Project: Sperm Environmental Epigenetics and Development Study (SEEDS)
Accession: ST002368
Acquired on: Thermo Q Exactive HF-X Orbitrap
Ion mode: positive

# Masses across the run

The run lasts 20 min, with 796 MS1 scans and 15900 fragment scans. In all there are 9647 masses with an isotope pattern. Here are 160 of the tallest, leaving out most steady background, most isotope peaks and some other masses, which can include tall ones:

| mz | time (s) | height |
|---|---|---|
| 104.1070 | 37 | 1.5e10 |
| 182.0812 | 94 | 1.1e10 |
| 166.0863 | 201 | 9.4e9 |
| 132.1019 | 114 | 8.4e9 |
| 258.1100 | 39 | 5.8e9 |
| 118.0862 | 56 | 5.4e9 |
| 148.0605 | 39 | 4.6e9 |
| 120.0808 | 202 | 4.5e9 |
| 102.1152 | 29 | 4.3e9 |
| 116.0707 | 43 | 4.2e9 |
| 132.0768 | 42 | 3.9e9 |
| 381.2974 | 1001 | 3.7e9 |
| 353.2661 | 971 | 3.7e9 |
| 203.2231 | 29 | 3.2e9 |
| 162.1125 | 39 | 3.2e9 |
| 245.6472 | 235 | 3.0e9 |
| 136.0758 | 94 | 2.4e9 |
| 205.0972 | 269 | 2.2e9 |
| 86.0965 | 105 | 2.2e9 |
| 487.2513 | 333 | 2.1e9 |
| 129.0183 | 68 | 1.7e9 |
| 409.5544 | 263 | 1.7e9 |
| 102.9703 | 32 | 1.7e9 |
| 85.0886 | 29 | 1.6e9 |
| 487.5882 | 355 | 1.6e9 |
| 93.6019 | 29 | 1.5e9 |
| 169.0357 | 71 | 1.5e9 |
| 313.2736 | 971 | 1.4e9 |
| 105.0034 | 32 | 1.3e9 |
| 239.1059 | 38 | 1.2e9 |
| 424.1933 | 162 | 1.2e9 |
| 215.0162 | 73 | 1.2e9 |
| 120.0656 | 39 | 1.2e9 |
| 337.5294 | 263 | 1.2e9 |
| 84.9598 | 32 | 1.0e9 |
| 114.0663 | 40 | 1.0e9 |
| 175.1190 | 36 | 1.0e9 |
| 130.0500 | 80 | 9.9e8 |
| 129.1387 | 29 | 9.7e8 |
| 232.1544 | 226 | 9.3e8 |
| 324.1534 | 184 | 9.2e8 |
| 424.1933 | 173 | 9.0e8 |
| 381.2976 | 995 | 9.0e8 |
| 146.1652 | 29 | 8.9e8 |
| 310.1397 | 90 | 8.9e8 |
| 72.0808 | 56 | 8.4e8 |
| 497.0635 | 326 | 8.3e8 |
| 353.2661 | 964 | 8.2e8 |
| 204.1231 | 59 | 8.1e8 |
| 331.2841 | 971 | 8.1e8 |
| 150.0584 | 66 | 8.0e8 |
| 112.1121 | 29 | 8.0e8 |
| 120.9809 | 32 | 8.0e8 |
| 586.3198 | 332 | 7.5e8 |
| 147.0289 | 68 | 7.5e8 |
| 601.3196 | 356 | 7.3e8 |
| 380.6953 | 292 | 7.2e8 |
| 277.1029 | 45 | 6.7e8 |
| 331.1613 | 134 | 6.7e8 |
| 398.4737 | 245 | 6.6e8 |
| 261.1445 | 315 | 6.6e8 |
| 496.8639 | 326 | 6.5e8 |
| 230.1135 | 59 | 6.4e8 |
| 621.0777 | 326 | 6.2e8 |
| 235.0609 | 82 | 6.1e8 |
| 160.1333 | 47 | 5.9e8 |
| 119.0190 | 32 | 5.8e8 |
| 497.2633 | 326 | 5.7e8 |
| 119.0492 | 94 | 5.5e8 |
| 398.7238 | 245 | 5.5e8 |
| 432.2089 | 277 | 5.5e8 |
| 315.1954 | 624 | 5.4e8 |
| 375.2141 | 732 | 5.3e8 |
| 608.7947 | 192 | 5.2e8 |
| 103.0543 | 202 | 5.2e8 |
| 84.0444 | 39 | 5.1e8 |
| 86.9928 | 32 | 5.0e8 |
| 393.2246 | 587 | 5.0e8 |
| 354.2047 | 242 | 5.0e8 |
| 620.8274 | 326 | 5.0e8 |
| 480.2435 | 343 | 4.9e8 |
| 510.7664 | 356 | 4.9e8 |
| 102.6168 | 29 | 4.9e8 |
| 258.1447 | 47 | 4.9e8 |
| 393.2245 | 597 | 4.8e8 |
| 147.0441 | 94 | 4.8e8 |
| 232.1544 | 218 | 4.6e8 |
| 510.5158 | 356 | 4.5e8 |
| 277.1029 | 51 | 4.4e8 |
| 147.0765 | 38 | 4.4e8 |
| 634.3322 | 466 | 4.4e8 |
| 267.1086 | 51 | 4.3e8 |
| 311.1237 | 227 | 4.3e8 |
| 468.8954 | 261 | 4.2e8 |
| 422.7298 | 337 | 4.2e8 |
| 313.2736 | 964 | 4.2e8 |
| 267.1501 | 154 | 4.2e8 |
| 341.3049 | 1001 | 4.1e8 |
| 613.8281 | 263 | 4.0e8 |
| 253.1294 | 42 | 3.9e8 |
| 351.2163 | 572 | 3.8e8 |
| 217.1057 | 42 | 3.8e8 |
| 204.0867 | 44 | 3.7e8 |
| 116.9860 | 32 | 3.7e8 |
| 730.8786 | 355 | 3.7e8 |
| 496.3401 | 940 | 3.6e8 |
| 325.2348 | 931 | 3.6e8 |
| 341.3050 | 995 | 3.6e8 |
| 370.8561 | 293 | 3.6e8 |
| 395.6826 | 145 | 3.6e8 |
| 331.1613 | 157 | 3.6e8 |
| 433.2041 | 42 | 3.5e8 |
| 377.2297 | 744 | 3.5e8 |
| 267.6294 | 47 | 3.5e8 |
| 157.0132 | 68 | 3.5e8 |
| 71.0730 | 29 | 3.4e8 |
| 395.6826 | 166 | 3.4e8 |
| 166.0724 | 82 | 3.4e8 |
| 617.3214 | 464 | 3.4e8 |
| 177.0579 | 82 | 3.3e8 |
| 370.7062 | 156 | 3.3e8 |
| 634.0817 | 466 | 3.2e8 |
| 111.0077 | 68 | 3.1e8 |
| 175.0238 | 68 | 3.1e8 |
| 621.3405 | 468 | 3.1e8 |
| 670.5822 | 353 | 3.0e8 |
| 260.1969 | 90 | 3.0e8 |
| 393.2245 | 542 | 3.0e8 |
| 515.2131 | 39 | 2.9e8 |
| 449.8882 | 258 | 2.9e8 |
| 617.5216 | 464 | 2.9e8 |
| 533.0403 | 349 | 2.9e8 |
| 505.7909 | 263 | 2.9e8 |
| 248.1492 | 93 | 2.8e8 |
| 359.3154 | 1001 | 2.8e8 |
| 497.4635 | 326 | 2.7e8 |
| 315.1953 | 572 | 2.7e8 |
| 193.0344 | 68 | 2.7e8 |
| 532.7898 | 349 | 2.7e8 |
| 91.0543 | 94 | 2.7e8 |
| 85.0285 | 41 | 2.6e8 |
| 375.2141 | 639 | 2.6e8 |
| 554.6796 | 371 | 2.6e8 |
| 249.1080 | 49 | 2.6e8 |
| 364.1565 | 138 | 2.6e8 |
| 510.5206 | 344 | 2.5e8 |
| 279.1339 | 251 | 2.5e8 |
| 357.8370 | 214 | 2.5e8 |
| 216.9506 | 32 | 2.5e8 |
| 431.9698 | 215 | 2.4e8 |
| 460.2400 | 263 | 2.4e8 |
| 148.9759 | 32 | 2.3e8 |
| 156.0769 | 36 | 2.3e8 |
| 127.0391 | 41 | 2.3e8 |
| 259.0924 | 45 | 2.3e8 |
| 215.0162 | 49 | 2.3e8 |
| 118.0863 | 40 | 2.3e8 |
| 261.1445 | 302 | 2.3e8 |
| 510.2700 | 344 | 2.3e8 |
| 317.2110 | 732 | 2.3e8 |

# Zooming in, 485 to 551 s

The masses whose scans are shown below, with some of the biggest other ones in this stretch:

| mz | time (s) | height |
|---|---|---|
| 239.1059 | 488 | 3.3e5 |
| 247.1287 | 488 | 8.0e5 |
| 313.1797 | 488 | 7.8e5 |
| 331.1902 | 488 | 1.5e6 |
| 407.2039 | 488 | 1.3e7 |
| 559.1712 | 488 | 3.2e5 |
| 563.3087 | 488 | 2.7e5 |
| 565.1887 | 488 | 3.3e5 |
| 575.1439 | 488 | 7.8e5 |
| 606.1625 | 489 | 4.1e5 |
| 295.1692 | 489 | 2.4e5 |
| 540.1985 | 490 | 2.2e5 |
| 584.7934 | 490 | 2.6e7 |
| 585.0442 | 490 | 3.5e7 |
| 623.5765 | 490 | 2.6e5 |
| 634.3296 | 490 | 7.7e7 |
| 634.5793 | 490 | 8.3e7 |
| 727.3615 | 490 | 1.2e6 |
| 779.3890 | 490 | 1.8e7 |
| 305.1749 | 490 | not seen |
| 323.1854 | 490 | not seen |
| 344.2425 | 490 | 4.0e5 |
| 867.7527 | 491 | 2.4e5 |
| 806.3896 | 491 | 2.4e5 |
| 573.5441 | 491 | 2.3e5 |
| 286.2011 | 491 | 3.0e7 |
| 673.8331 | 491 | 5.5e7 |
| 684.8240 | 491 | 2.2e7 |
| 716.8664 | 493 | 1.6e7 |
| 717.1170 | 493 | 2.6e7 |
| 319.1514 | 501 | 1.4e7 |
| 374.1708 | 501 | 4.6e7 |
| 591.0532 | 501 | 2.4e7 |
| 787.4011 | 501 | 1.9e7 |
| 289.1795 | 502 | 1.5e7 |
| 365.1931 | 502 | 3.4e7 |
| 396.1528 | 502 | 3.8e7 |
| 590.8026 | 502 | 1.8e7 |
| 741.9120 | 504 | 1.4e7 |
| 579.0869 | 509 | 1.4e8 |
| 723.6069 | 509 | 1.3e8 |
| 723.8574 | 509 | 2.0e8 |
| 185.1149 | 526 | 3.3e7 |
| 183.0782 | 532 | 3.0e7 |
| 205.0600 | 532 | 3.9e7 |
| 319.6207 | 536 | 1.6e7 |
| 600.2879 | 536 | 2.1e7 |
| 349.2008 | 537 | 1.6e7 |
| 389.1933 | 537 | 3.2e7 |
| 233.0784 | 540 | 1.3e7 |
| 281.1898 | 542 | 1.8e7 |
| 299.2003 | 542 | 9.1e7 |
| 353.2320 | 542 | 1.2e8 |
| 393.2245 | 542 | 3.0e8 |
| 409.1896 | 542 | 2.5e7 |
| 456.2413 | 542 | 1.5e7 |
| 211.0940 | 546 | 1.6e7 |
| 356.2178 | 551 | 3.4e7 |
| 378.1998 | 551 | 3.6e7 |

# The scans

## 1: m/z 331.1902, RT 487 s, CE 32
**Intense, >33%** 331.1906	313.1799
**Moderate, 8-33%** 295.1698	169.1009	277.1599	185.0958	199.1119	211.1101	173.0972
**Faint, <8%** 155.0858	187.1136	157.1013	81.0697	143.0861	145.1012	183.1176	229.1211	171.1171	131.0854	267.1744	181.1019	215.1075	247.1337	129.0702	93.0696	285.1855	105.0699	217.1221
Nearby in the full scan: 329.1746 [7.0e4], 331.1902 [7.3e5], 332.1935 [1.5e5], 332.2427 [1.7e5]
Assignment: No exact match. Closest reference: prostaglandin J2, CCCCCC(O)C=CC1=C(C=CCCCCC(=O)O)CCC1=O ([M+H-H2O]+ 317.2111), shifted by +13.9793 (+O -H2). 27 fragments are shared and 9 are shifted. That gives C20H27O4+. The scaffold is a hypothesis.
Fragment ions:
  81.0697 C6H9+
  93.0696 C7H9+
  105.0699 C8H9+
  129.0702 C10H9+
  131.0854 C10H11+
  143.0861 C11H11+ loss of C9H16O4
  145.1012 C11H13+ loss of C9H14O4
  155.0858 C12H11+ loss of C8H16O4
  157.1013 C12H13+ loss of C8H14O4
  169.1009 C13H13+ loss of C7H14O4
  171.1171 C13H15+ loss of C7H12O4
  173.0972 C12H13O+ loss of C8H14O3
  183.1176 C14H15+ loss of C6H12O4
  185.0958 C13H13O+ loss of C7H14O3
  215.1075 C14H15O2+ loss of C6H12O2
  267.1744 C19H23O+ loss of CH2O2 + H2O
  285.1855 C19H25O2+ loss of CH2O2
  295.1698 C20H23O2+ loss of 2 H2O
  313.1799 C20H25O3+ loss of H2O
  331.1906 C20H27O4+ (precursor)

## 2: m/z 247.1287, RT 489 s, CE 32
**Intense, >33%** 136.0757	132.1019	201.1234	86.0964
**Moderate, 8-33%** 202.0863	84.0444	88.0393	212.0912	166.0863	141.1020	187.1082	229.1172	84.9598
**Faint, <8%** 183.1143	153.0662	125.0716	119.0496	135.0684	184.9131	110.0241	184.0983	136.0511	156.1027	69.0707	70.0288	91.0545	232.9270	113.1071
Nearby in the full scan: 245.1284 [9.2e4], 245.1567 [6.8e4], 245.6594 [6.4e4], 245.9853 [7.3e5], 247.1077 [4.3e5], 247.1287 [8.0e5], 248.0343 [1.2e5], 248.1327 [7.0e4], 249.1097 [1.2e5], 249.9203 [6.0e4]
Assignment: Composition C10H19N2O5+; not identified further.
Fragment ions:
  84.0444 C4H6NO+ loss of C6H13NO4
  86.0964 C5H12N+ loss of C5H7NO5
  88.0393 C3H6NO2+ loss of C7H13NO3
  119.0496 C8H7O+
  125.0716 C6H9N2O+ loss of C4H10O4
  132.1019 C6H14NO2+ loss of C4H5NO3
  136.0757 C8H10NO+
  141.1020 C7H13N2O+ loss of C3H6O4
  153.0662 C7H9N2O2+
  166.0863 C9H12NO2+
  187.1082 C8H15N2O3+ loss of C2H4O2
  201.1234 C9H17N2O3+ loss of CH2O2
  212.0912 C10H14NO4+ loss of H2O + NH3

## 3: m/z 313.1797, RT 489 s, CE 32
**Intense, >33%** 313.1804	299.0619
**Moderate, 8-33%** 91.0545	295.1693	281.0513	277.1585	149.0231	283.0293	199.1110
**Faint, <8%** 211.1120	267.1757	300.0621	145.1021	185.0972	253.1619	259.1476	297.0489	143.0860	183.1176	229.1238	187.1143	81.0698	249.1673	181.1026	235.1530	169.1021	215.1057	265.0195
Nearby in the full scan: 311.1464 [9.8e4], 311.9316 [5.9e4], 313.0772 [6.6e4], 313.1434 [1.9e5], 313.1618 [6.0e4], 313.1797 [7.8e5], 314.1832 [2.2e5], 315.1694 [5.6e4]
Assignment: Appears at about the same time as scan 1, which has this ion among its fragments, so it may be a piece formed before the scan. From this scan alone: Losses from the precursor: H2O to 295.1693, 2 H2O to 277.1585. Small ions: 143.0860 C11H11+, 91.0545 C7H7+, 81.0698 C6H9+. Commonly read as 91.0545 (benzyl or tropylium), though other structures fit.

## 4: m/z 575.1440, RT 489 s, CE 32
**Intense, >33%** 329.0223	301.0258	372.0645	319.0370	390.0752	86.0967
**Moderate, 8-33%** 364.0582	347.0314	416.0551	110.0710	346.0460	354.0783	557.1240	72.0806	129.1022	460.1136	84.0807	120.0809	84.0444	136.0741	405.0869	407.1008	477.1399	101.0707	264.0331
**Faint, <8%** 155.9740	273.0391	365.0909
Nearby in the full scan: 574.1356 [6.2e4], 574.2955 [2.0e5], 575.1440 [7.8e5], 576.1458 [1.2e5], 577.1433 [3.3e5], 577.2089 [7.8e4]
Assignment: Losses from the precursor: C8H13NO5 to 372.0645. Small ions: 129.1022 C6H13N2O+, 120.0809 C8H10N+, 110.0710 C5H8N3+, 101.0707 C4H9N2O+, 86.0967 C5H12N+, 84.0807 C5H10N+, 84.0444 C4H6NO+, 72.0806 C4H10N+. Commonly read as 110.0710 (histidine immonium), 86.0967 (leucine or isoleucine immonium), though other structures fit.

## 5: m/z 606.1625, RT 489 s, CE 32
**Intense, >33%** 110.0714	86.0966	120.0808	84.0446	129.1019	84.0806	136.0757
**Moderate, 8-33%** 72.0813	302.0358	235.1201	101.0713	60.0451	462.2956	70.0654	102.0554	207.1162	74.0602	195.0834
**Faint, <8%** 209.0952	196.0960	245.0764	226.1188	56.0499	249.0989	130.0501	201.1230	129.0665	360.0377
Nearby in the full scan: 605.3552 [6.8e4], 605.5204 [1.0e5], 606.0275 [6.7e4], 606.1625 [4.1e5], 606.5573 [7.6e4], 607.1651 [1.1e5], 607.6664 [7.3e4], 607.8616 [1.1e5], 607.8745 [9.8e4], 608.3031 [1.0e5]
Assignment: Candidate ion formulas, none certain: C19H32N3O19+, score 0.27. Small ions: 136.0757 C8H10NO+, 130.0501 C5H8NO3+, 129.0665 C5H9N2O2+, 120.0808 C8H10N+, 110.0714 C5H8N3+, 102.0554 C4H8NO2+, 101.0713 C4H9N2O+, 86.0966 C5H12N+, 84.0806 C5H10N+, 84.0446 C4H6NO+, 74.0602 C3H8NO+, 72.0813 C4H10N+, 70.0654 C4H8N+, 56.0499 C3H6N+. Commonly read as 136.0757 (tyrosine immonium), 120.0808 (phenylalanine immonium), 110.0714 (histidine immonium), though other structures fit.

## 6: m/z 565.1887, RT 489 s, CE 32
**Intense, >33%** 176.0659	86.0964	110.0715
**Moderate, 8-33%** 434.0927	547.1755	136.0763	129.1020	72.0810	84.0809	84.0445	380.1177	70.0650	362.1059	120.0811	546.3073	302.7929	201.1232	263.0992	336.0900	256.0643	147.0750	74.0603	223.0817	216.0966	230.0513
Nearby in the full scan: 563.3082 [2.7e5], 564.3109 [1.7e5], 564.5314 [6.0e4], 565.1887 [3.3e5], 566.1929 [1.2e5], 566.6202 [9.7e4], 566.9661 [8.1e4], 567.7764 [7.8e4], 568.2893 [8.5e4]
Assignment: Small ions: 136.0763 C8H10NO+, 129.1020 C6H13N2O+, 120.0811 C8H10N+, 110.0715 C5H8N3+, 86.0964 C5H12N+, 84.0809 C5H10N+, 84.0445 C4H6NO+, 74.0603 C3H8NO+, 72.0810 C4H10N+, 70.0650 C4H8N+. Commonly read as 136.0763 (tyrosine immonium), 110.0715 (histidine immonium), 86.0964 (leucine or isoleucine immonium), though other structures fit.

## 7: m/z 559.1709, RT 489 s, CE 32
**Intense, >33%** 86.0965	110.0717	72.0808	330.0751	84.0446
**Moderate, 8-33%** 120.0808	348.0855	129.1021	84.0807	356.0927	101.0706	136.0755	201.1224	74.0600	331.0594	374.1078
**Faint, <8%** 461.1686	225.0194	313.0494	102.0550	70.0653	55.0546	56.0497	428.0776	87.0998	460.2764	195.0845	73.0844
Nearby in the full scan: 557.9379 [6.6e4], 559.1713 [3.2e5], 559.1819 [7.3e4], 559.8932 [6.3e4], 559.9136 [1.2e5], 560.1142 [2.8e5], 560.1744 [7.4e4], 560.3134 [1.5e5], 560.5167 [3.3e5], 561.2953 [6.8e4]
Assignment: Losses from the precursor: C8H13NO5 to 356.0927. Small ions: 136.0755 C8H10NO+, 129.1021 C6H13N2O+, 120.0808 C8H10N+, 110.0717 C5H8N3+, 102.0550 C4H8NO2+, 101.0706 C4H9N2O+, 86.0965 C5H12N+, 84.0807 C5H10N+, 84.0446 C4H6NO+, 74.0600 C3H8NO+, 72.0808 C4H10N+, 70.0653 C4H8N+, 56.0497 C3H6N+, 55.0546 C4H7+. Commonly read as 120.0808 (phenylalanine immonium), 110.0717 (histidine immonium), 86.0965 (leucine or isoleucine immonium), though other structures fit.

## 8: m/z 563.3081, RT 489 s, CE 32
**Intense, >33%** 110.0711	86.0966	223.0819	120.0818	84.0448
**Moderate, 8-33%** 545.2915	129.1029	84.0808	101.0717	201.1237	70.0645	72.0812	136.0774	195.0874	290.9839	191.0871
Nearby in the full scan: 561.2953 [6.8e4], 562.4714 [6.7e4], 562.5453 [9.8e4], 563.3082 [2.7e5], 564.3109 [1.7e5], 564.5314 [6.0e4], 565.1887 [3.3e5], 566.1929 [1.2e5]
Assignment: Small ions: 129.1029 C6H13N2O+, 110.0711 C5H8N3+, 86.0966 C5H12N+, 84.0808 C5H10N+, 84.0448 C4H6NO+, 72.0812 C4H10N+. Commonly read as 110.0711 (histidine immonium), 86.0966 (leucine or isoleucine immonium), 84.0808 (lysine or pipecolate immonium), though other structures fit.

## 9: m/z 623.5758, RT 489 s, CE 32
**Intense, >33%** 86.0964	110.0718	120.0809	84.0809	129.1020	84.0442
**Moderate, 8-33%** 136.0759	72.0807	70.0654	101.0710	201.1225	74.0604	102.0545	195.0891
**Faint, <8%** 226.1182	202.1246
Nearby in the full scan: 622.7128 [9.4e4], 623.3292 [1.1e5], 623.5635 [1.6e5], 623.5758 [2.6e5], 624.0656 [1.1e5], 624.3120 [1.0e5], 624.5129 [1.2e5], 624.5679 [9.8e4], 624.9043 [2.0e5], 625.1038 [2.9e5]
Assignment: Small ions: 136.0759 C8H10NO+, 129.1020 C6H13N2O+, 120.0809 C8H10N+, 102.0545 C4H8NO2+, 101.0710 C4H9N2O+, 86.0964 C5H12N+, 84.0809 C5H10N+, 84.0442 C4H6NO+, 74.0604 C3H8NO+, 72.0807 C4H10N+, 70.0654 C4H8N+. Commonly read as 136.0759 (tyrosine immonium), 120.0809 (phenylalanine immonium), 86.0964 (leucine or isoleucine immonium), though other structures fit. The spectrum may be mixed.

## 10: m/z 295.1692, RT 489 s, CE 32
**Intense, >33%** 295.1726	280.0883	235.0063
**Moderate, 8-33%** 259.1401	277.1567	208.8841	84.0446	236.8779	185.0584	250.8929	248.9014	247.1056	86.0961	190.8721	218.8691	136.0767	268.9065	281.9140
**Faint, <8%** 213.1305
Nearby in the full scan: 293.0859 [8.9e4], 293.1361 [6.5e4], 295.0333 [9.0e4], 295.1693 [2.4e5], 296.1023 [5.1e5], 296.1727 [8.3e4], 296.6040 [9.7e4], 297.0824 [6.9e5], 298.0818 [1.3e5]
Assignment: Small ions: 86.0961 C5H12N+, 84.0446 C4H6NO+. Commonly read as 86.0961 (leucine or isoleucine immonium), 84.0446 (glutamate or glutamine fragment), though other structures fit.

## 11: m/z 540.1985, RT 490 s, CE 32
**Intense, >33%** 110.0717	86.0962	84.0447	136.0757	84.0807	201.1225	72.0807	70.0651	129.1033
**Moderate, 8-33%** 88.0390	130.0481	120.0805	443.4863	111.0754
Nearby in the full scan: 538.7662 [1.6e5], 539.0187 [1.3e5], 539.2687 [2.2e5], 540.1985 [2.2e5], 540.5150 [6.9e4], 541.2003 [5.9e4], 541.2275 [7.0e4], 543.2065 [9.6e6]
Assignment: Small ions: 136.0757 C8H10NO+, 120.0805 C8H10N+, 110.0717 C5H8N3+, 88.0390 C3H6NO2+, 86.0962 C5H12N+, 84.0807 C5H10N+, 84.0447 C4H6NO+, 72.0807 C4H10N+, 70.0651 C4H8N+. Commonly read as 136.0757 (tyrosine immonium), 120.0805 (phenylalanine immonium), 110.0717 (histidine immonium), though other structures fit.

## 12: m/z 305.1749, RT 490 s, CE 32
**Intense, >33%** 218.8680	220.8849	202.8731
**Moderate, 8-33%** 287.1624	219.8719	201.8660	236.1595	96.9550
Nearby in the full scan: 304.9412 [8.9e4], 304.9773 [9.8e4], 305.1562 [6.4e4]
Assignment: Composition C18H25O4+; not identified further. This scan alone may not settle the call.

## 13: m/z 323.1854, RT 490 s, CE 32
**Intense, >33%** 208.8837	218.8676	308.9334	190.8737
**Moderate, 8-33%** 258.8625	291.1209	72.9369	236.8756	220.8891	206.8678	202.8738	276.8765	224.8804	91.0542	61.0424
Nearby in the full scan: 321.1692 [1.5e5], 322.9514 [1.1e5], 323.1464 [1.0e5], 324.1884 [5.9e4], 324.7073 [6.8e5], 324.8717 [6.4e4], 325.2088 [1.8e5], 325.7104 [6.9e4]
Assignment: Best ion formula, uncertain: C18H27O5+. This scan alone may not settle the call. Much of the strong signal is not assigned to this ion.

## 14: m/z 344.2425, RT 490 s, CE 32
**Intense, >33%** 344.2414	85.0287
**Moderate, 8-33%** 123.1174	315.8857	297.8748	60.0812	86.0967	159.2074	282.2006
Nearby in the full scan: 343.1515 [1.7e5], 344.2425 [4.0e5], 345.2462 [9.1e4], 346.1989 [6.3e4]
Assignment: Fragments are those of a acylcarnitine. Mass fits CAR 11:1;O, C18H33NO5, as [M+H]+.
Fragment ions:
  60.0812 C3H10N+
  85.0287 C4H5O2+
  86.0967 C5H12N+
  123.1174 C9H15+
  344.2414 C18H34NO5+ (precursor)

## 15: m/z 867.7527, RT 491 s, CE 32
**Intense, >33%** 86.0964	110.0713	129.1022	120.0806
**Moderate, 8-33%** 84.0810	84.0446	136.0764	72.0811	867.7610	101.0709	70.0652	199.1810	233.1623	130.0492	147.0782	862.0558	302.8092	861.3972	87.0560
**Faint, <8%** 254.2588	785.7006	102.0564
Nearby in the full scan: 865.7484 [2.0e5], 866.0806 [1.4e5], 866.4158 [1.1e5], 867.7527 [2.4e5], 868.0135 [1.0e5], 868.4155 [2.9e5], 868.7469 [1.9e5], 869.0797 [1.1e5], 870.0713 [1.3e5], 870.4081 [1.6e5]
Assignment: Small ions: 136.0764 C8H10NO+, 129.1022 C6H13N2O+, 120.0806 C8H10N+, 110.0713 C5H8N3+, 101.0709 C4H9N2O+, 87.0560 C3H7N2O+, 86.0964 C5H12N+, 84.0810 C5H10N+, 84.0446 C4H6NO+, 72.0811 C4H10N+, 70.0652 C4H8N+. Commonly read as 136.0764 (tyrosine immonium), 120.0806 (phenylalanine immonium), 110.0713 (histidine immonium), though other structures fit. The spectrum may be mixed.

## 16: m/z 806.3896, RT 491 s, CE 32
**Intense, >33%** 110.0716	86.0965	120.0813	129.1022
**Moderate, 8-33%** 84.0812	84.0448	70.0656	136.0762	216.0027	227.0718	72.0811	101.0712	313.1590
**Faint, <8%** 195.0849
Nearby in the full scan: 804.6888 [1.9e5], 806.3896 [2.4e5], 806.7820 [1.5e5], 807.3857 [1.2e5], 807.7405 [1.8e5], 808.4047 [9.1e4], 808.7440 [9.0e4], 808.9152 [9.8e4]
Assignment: Small ions: 136.0762 C8H10NO+, 129.1022 C6H13N2O+, 120.0813 C8H10N+, 110.0716 C5H8N3+, 101.0712 C4H9N2O+, 86.0965 C5H12N+, 84.0812 C5H10N+, 84.0448 C4H6NO+, 72.0811 C4H10N+, 70.0656 C4H8N+. Commonly read as 136.0762 (tyrosine immonium), 120.0813 (phenylalanine immonium), 110.0716 (histidine immonium), though other structures fit.

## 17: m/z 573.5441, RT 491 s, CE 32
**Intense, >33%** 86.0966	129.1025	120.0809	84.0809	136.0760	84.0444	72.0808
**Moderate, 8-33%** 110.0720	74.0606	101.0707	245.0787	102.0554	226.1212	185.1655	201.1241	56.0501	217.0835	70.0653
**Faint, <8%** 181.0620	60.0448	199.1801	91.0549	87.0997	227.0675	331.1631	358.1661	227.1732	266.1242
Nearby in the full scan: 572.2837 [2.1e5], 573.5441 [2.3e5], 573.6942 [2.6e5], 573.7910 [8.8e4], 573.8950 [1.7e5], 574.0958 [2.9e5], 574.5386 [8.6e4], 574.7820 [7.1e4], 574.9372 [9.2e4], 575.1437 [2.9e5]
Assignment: Small ions: 136.0760 C8H10NO+, 129.1025 C6H13N2O+, 120.0809 C8H10N+, 102.0554 C4H8NO2+, 101.0707 C4H9N2O+, 91.0549 C7H7+, 86.0966 C5H12N+, 84.0809 C5H10N+, 84.0444 C4H6NO+, 74.0606 C3H8NO+, 72.0808 C4H10N+, 70.0653 C4H8N+, 60.0448 C2H6NO+, 56.0501 C3H6N+. Commonly read as 136.0760 (tyrosine immonium), 120.0809 (phenylalanine immonium), 86.0966 (leucine or isoleucine immonium), though other structures fit. The spectrum may be mixed.

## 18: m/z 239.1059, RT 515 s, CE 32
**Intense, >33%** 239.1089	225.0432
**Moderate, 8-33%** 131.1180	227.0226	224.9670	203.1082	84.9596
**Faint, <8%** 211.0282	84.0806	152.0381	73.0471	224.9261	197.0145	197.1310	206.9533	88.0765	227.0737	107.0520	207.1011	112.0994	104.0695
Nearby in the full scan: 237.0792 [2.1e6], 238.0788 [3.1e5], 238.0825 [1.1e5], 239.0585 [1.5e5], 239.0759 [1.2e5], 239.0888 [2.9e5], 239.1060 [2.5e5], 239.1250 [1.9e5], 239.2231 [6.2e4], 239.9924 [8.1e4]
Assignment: Small ions: 131.1180 C6H15N2O+, 84.0806 C5H10N+. The spectrum may be mixed.

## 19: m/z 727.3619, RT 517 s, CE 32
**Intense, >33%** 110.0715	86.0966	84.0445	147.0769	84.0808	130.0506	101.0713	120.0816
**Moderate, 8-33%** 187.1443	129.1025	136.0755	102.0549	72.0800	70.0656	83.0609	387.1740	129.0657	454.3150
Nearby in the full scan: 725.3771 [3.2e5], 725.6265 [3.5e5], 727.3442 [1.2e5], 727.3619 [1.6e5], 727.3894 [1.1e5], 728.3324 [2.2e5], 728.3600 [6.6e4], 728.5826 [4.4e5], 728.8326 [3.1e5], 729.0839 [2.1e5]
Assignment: Small ions: 147.0769 C5H11N2O3+, 136.0755 C8H10NO+, 130.0506 C5H8NO3+, 129.1025 C6H13N2O+, 129.0657 C5H9N2O2+, 110.0715 C5H8N3+, 102.0549 C4H8NO2+, 101.0713 C4H9N2O+, 86.0966 C5H12N+, 84.0808 C5H10N+, 84.0445 C4H6NO+, 83.0609 C4H7N2+, 70.0656 C4H8N+. Commonly read as 136.0755 (tyrosine immonium), 110.0715 (histidine immonium), 86.0966 (leucine or isoleucine immonium), though other structures fit. The spectrum may be mixed.

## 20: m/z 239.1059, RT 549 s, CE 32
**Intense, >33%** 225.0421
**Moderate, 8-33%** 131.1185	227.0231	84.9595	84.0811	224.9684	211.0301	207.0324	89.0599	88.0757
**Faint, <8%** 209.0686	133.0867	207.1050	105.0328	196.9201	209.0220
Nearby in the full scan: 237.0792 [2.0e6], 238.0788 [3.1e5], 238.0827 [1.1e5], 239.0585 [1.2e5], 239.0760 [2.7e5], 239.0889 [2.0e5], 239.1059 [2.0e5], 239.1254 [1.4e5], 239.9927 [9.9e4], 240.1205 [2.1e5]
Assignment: Best ion formula, uncertain: C8H19N2O4S+. The spectrum may be mixed.

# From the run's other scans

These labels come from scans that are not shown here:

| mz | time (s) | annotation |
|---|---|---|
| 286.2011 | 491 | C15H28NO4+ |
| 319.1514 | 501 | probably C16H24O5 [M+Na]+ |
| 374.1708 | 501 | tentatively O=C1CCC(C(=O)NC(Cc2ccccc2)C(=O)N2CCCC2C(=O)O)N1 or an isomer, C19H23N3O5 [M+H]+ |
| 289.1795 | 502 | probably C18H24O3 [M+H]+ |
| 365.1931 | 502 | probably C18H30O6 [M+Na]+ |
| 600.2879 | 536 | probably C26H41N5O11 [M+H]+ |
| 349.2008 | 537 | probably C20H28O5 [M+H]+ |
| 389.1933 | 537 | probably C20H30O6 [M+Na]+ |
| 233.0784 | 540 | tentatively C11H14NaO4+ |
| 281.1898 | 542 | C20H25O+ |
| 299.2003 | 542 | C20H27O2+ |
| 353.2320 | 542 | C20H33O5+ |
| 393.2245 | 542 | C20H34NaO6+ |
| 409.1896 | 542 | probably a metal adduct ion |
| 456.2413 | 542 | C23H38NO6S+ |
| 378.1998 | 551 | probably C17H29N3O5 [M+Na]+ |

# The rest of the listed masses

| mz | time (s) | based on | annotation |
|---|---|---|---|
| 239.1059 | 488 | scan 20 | tentatively C8H19N2O4S+ (the spectrum may be mixed) |
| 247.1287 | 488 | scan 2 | C10H19N2O5+ |
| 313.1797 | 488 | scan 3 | unknown |
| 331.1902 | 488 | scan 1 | C20H27O4+ |
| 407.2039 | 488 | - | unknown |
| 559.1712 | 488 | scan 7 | unknown |
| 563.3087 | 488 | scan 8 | unknown |
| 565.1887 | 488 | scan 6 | unknown |
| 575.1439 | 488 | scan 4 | unknown |
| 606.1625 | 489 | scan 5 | unknown |
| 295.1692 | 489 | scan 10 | unknown |
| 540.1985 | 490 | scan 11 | unknown |
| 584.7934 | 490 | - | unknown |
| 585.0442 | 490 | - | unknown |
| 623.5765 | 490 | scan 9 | unknown |
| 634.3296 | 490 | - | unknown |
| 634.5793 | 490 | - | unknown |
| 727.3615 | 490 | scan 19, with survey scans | probably an isotope peak of 727.0278 |
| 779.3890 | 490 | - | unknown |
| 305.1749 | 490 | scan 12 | probably C18H25O4+ (not in the survey scan, so doubtful) |
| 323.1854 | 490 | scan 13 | tentatively C18H27O5+ (the spectrum may be mixed) (not in the survey scan, so doubtful) |
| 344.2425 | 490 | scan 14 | CAR 11:1;O, C18H33NO5 [M+H]+ |
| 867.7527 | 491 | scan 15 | unknown |
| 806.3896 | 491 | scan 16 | unknown |
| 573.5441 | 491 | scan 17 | unknown |
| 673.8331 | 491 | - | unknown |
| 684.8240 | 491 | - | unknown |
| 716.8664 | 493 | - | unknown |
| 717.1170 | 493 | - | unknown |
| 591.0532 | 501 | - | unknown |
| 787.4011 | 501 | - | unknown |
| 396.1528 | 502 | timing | probably [M+Na]+ of the molecule that gives 374.1708 (C19H23N3O5) |
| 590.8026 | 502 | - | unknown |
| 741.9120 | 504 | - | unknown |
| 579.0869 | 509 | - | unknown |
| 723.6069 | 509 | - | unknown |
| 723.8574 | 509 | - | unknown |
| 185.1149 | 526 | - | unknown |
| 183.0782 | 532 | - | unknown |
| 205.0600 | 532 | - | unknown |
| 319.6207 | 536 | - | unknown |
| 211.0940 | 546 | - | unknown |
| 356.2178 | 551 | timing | probably [M+H]+ of the molecule that gives 378.1998 (C17H29N3O5) |

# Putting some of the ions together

- At 501 s, 2 masses probably come from one molecule, tentatively O=C1CCC(C(=O)NC(Cc2ccccc2)C(=O)N2CCCC2C(=O)O)N1 or an isomer (C19H23N3O5): 374.1708 [M+H]+ and 396.1528 [M+Na]+.
- At 551 s, 2 masses probably come from one molecule, C17H29N3O5: 378.1998 [M+Na]+ and 356.2178 [M+H]+.